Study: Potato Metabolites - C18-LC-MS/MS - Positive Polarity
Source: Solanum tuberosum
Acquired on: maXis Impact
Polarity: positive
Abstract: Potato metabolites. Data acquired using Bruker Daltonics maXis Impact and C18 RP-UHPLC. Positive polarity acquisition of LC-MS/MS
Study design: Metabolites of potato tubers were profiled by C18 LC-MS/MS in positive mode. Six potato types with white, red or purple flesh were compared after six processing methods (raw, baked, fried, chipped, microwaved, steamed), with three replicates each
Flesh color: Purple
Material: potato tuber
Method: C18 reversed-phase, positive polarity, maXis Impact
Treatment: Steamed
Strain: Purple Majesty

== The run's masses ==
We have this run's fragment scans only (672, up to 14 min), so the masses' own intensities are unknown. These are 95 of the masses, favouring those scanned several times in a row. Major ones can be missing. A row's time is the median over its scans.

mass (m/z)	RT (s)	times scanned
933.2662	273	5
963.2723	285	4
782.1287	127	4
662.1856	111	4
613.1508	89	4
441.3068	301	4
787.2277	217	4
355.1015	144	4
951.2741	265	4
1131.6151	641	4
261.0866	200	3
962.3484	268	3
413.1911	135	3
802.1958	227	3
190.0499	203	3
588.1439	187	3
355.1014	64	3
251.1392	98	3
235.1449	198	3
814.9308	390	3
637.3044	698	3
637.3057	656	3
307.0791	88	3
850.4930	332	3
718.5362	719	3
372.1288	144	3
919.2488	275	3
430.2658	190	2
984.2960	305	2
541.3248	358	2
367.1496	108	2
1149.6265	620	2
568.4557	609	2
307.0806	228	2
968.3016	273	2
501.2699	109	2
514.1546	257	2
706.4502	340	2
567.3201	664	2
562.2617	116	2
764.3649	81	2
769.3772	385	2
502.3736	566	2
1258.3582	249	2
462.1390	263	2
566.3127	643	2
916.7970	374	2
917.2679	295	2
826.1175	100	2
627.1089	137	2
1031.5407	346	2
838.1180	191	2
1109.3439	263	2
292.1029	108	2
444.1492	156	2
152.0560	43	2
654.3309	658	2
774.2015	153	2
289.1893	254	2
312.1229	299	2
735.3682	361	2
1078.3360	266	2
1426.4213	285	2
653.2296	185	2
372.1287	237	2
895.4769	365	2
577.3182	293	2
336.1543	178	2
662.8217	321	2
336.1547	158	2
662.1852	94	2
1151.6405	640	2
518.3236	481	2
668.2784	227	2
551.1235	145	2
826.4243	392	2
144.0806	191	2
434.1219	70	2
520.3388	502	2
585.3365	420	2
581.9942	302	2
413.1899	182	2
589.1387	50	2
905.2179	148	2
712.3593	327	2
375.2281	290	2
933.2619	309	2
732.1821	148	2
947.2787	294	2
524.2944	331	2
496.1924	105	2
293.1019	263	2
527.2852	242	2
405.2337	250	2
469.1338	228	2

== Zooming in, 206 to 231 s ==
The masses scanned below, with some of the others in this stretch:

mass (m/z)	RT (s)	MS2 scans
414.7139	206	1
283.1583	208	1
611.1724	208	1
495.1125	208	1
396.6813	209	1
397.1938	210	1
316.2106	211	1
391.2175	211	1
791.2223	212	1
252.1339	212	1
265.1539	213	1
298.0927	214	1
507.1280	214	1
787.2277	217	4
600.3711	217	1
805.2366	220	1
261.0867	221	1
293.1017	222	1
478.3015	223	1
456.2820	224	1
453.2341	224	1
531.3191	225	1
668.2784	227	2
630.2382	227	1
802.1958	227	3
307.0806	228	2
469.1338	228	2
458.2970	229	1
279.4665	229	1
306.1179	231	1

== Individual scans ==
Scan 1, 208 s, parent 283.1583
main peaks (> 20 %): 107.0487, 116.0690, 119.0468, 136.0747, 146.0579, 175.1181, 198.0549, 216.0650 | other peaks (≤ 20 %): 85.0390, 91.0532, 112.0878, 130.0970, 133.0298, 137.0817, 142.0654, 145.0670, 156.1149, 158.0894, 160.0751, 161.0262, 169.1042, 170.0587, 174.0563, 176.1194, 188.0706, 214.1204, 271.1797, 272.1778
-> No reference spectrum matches. No formula scored well. By mass alone: 85.0390 C3H5N2O+.

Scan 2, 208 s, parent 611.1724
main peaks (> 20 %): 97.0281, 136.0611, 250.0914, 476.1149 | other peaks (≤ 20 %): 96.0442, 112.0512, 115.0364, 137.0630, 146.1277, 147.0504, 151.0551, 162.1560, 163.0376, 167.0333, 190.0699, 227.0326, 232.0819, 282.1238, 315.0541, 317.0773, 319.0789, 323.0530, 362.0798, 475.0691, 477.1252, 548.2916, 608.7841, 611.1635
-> C21H28N10O10P+; most likely C21H27N10O10P as [M+H]+. No structure assigned. Likely class: Purine nucleotides.
Candidates for C21H27N10O10P [M+H]+, with the chance of each: 14% COC1C(O)C(COP(=O)(O)OC2C(O)C(CO)OC2n2cnc3c(N)ncnc32)OC1n1cnc2c(N)ncnc21; 8% COC1C(O)C(COP(=O)(O)OCC2OC(n3cnc4c(N)ncnc43)C(O)C2O)OC1n1cnc2c(N)ncnc21; 7% Nc1ncnc2c1ncn2C1OC(COP(=O)(O)COC2C(O)C(CO)OC2n2cnc3c(N)ncnc32)C(O)C1O; 7% COCC1OC(n2cnc3c(N)ncnc32)C(O)C1OP(=O)(O)OCC1OC(n2cnc3c(N)ncnc32)C(O)C1O; 7% COCC1OC(n2cnc3c(N)ncnc32)C(OP(=O)(O)OCC2OC(n3cnc4c(N)ncnc43)C(O)C2O)C1O; 57% something else
Assigned peaks: 611.1635 C21H28N10O10P+ (precursor); 151.0551 C12H7+; 146.1277 C6H16N3O+; 97.0281 C5H5O2+; 96.0442 C5H6NO+

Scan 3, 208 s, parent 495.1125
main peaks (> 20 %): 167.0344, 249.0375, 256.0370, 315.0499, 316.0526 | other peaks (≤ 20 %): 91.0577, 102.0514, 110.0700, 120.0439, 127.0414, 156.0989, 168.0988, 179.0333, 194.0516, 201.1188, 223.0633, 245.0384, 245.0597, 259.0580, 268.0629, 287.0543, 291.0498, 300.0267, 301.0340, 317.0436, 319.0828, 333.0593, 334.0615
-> The ion is C22H23O13+.
Assigned peaks: 333.0593 C16H13O8+; 319.0828 C16H15O7+; 315.0499 C16H11O7+; 301.0340 C15H9O7+; 300.0267 C15H8O7+•; 291.0498 C14H11O7+; 287.0543 C15H11O6+; 259.0580 C14H11O5+; 256.0370 C14H8O5+•; 249.0375 C12H9O6+; 245.0597 C17H9O2+; 179.0333 C9H7O4+; 167.0344 C8H7O4+

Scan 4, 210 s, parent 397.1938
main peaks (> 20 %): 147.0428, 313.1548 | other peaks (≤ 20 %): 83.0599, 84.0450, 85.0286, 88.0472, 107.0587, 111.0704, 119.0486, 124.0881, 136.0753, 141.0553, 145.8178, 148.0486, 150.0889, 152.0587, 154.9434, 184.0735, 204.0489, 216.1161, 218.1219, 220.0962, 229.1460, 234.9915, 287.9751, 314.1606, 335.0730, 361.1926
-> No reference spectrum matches. No formula scored well. By mass alone: 85.0286 C4H5O2+, 84.0450 C4H6NO+, 83.0599 C4H7N2+.

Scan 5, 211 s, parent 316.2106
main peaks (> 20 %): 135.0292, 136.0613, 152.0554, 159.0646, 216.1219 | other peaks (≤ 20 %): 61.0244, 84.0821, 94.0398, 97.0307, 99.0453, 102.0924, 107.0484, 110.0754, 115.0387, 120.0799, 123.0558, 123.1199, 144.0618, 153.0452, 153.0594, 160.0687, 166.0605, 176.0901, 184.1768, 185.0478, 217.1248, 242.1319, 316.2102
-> C16H30NO5+; most likely C16H29NO5 as [M+H]+. No structure assigned.
Candidates for C16H29NO5 [M+H]+, with the chance of each: 39% COC(=O)CCC(=O)OCCN1C(C)(C)CC(O)CC1(C)C; 14% C=C(CC(=O)OC)OOCCN1C(C)(C)CC(O)CC1(C)C; 4% COC(=O)CCC(=O)OCCN1C(C)(C)CCC(O)C1(C)C; 43% something else
Assigned peaks: 316.2102 C16H30NO5+ (precursor); 216.1219 C10H18NO4+; 176.0901 C7H14NO4+; 159.0646 C7H11O4+; 152.0554 C4H10NO5+; 136.0613 C4H10NO4+; 135.0292 C4H7O5+; 120.0799 C8H10N+; 115.0387 C5H7O3+; 107.0484 C7H7O+

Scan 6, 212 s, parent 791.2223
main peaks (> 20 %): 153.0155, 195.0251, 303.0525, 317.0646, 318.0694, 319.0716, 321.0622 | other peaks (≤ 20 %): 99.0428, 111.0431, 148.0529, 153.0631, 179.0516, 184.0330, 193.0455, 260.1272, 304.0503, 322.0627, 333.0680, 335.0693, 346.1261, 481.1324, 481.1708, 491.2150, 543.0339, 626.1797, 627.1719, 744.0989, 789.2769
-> Best ion formula, uncertain: C33H43O22+.
Assigned peaks: 626.1797 C28H34O16+•; 491.2150 C22H35O12+; 481.1708 C23H29O11+; 481.1324 C22H25O12+; 346.1261 C15H22O9+•; 321.0622 C15H13O8+; 317.0646 C16H13O7+; 111.0431 C6H7O2+; 99.0428 C5H7O2+

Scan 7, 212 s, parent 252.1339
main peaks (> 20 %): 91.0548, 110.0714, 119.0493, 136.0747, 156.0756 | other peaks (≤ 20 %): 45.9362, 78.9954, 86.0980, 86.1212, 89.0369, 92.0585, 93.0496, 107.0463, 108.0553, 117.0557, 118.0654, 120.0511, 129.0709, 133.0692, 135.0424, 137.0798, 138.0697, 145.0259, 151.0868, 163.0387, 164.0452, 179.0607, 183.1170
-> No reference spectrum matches. Formula candidates: C12H18N3O3+ 0.59. If C12H18N3O3+: fragment formulas: 164.0452 C7H6N3O2+, 163.0387 C9H7O3+, 156.0756 C6H10N3O2+, 151.0868 C8H11N2O+, 136.0747 C8H10NO+, 119.0493 C8H7O+, 118.0654 C8H8N+, 110.0714 C5H8N3+, 108.0553 C5H6N3+, 91.0548 C7H7+.

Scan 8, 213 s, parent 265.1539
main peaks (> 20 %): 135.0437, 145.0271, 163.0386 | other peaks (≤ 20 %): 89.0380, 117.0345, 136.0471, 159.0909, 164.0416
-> C14H21N2O3+; most likely C14H20N2O3 as [M+H]+. No structure assigned. Likely class: Cinnamic acids and derivatives.
Candidates for C14H20N2O3 [M+H]+, with the chance of each: 21% N-(5-aminopentyl)-3-(3,4-dihydroxyphenyl)prop-2-enamide, NCCCCCNC(=O)C=Cc1ccc(O)c(O)c1 (in silico); 79% something else
Assigned peaks: 163.0386 C9H7O3+; 159.0909 C10H11N2+; 145.0271 C9H5O2+; 135.0437 C8H7O2+; 89.0380 C7H5+

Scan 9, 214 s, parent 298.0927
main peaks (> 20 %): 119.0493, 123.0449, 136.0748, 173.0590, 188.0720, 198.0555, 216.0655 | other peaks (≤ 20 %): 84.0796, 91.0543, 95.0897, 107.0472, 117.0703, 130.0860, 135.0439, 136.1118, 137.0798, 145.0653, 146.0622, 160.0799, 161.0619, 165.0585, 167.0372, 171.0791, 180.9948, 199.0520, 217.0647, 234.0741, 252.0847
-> C13H16NO7+; most likely C13H15NO7 as [M+H]+. No structure assigned.
Candidates for C13H15NO7 [M+H]+, with the chance of each: 39% O=C(O)CC(O)C(=O)NC(Cc1ccc(O)cc1)C(=O)O; 61% something else
Assigned peaks: 252.0847 C12H14NO5+ (loss of CH2O2); 234.0741 C12H12NO4+ (loss of CH2O2 + H2O); 216.0655 C12H10NO3+; 198.0555 C12H8NO2+; 173.0590 C11H9O2+; 171.0791 C12H11O+; 145.0653 C10H9O+; 136.1118 C9H14N+; 136.0748 C8H10NO+; 135.0439 C8H7O2+; 130.0860 C6H12NO2+; 123.0449 C7H7O2+; 119.0493 C8H7O+; 117.0703 C9H9+; 91.0543 C7H7+; 84.0796 C5H10N+

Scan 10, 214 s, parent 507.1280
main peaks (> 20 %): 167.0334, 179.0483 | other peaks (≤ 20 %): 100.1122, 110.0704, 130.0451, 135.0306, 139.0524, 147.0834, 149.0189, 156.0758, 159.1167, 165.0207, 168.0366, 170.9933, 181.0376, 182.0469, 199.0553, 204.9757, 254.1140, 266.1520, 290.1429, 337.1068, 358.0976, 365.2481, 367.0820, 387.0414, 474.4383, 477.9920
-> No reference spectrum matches. No formula scored well. By mass alone: 159.1167 C12H15+, 100.1122 C6H14N+.

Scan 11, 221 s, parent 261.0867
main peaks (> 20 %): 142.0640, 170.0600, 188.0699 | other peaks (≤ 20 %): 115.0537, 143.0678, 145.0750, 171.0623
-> [M+H]+ of C13H12N2O4; best candidate, uncertain: O=C(O)C1Cc2c([nH]c3ccccc23)C(C(=O)O)N1.
Candidates for C13H12N2O4 [M+H]+, with the chance of each: 59% O=C(O)C1Cc2c([nH]c3ccccc23)C(C(=O)O)N1; 41% something else
Assigned peaks: 188.0699 C11H10NO2+ (loss of C2H3NO2); 170.0600 C11H8NO+ (loss of C2H5NO3); 145.0750 C9H9N2+; 142.0640 C10H8N+; 115.0537 C9H7+

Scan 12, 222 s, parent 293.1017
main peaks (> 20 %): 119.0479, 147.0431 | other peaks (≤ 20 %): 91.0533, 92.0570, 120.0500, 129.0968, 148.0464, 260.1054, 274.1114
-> Best ion formula, uncertain: C15H17O6+. Possibly formed in the source.
Assigned peaks: 147.0431 C9H7O2+; 119.0479 C8H7O+; 91.0533 C7H7+

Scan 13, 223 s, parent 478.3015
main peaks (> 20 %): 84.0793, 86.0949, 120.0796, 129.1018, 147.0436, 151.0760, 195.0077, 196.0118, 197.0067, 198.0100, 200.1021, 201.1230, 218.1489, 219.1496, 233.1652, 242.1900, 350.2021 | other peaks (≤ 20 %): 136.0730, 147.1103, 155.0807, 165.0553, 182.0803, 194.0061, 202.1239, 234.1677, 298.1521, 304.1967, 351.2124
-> Best ion formula, uncertain: C24H40N5O5+.
Assigned peaks: 351.2124 C18H29N3O4+•; 304.1967 C12H26N5O4+; 242.1900 C17H24N+; 233.1652 C14H21N2O+; 218.1489 C9H20N3O3+; 201.1230 C9H17N2O3+; 200.1021 C8H14N3O3+; 196.0118 C7H4N2O5+•; 182.0803 C9H12NO3+; 165.0553 C9H9O3+; 155.0807 C7H11N2O2+; 151.0760 C9H11O2+; 147.0436 C9H7O2+; 129.1018 C6H13N2O+; 120.0796 C8H10N+; 84.0793 C5H10N+

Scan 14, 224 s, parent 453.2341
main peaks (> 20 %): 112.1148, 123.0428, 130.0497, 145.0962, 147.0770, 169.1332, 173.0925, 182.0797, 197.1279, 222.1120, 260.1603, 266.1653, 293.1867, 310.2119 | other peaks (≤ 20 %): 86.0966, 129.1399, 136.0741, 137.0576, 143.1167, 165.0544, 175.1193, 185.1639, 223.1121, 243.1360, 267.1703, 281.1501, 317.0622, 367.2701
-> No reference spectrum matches. No formula scored well. By mass alone: 145.0962 C6H13N2O2+, 130.0497 C5H8NO3+, 86.0966 C5H12N+.

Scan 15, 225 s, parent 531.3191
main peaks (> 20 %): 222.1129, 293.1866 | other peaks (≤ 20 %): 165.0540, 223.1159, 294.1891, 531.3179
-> The ion is C28H43N4O6+. Likely class: Phenols.
Assigned peaks: 531.3179 C28H43N4O6+ (precursor); 293.1866 C16H25N2O3+; 222.1129 C12H16NO3+; 165.0540 C9H9O3+

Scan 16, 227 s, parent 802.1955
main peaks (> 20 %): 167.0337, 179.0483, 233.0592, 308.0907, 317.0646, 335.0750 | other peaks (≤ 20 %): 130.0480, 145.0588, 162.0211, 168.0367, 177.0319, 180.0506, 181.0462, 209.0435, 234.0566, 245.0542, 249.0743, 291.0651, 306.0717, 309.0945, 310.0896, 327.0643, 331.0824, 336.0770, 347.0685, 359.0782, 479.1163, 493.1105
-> C32H40N3O19S+; most likely C32H39N3O19S as [M+H]+. No structure assigned. Likely class: Carboxylic acids and derivatives.
Assigned peaks: 306.0717 C13H12N3O6+; 245.0542 C12H9N2O4+; 209.0435 C10H9O5+; 181.0462 C4H9N2O6+; 167.0337 C8H7O4+; 162.0211 C5H8NO3S+

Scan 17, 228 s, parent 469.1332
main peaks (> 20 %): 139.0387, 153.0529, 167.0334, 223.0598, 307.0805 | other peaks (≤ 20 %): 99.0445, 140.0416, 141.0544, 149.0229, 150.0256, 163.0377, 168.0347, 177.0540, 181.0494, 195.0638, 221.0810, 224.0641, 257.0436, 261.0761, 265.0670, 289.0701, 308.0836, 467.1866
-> C21H25O12+; most likely C21H24O12 as [M+H]+. No structure assigned.
Assigned peaks: 307.0805 C15H15O7+; 289.0701 C15H13O6+; 261.0761 C14H13O5+; 257.0436 C14H9O5+; 223.0598 C11H11O5+; 221.0810 C12H13O4+; 195.0638 C10H11O4+; 181.0494 C9H9O4+; 177.0540 C10H9O3+; 167.0334 C8H7O4+; 163.0377 C9H7O3+; 149.0229 C8H5O3+; 141.0544 C7H9O3+; 139.0387 C7H7O3+; 99.0445 C5H7O2+

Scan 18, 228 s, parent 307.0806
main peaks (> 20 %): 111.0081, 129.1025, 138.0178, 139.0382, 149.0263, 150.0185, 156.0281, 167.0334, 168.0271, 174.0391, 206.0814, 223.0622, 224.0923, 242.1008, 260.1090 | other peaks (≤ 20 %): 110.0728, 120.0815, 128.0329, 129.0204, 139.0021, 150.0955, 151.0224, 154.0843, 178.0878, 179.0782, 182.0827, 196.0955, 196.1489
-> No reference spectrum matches. No formula scored well. By mass alone: 129.1025 C6H13N2O+, 120.0815 C8H10N+, 111.0081 C5H3O3+.

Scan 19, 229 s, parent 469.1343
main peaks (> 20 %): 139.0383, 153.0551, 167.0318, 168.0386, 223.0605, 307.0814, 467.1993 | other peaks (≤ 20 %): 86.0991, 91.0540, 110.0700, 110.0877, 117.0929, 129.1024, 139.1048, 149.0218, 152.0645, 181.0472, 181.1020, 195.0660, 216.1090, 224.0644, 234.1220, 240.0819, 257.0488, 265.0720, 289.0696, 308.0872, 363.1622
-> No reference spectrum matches. No formula scored well. Neutral losses: C6H10O5 to 307.0814, C6H12O6 to 289.0696. By mass alone: 91.0540 C7H7+.

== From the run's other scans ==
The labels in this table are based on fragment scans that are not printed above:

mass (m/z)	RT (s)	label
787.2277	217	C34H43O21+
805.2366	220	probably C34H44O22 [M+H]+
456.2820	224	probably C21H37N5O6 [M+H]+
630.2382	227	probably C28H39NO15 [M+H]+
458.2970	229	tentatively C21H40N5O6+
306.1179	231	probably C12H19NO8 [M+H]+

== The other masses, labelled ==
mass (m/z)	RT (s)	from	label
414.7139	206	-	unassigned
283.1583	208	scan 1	unassigned
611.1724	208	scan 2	probably C21H27N10O10P [M+H]+
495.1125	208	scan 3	C22H23O13+
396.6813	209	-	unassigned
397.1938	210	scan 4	unassigned
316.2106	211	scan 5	probably C16H29NO5 [M+H]+
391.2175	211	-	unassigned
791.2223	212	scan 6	tentatively C33H43O22+
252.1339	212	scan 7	unassigned
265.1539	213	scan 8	probably C14H20N2O3 [M+H]+
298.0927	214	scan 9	probably C13H15NO7 [M+H]+
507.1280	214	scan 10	unassigned
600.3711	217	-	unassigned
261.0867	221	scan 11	tentatively O=C(O)C1Cc2c([nH]c3ccccc23)C(C(=O)O)N1, C13H12N2O4 [M+H]+
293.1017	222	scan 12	tentatively C15H17O6+
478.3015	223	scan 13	tentatively C24H40N5O5+
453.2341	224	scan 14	unassigned
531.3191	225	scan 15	C28H43N4O6+
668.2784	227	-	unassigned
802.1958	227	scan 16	probably C32H39N3O19S [M+H]+
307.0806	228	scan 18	unassigned
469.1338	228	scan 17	probably C21H24O12 [M+H]+
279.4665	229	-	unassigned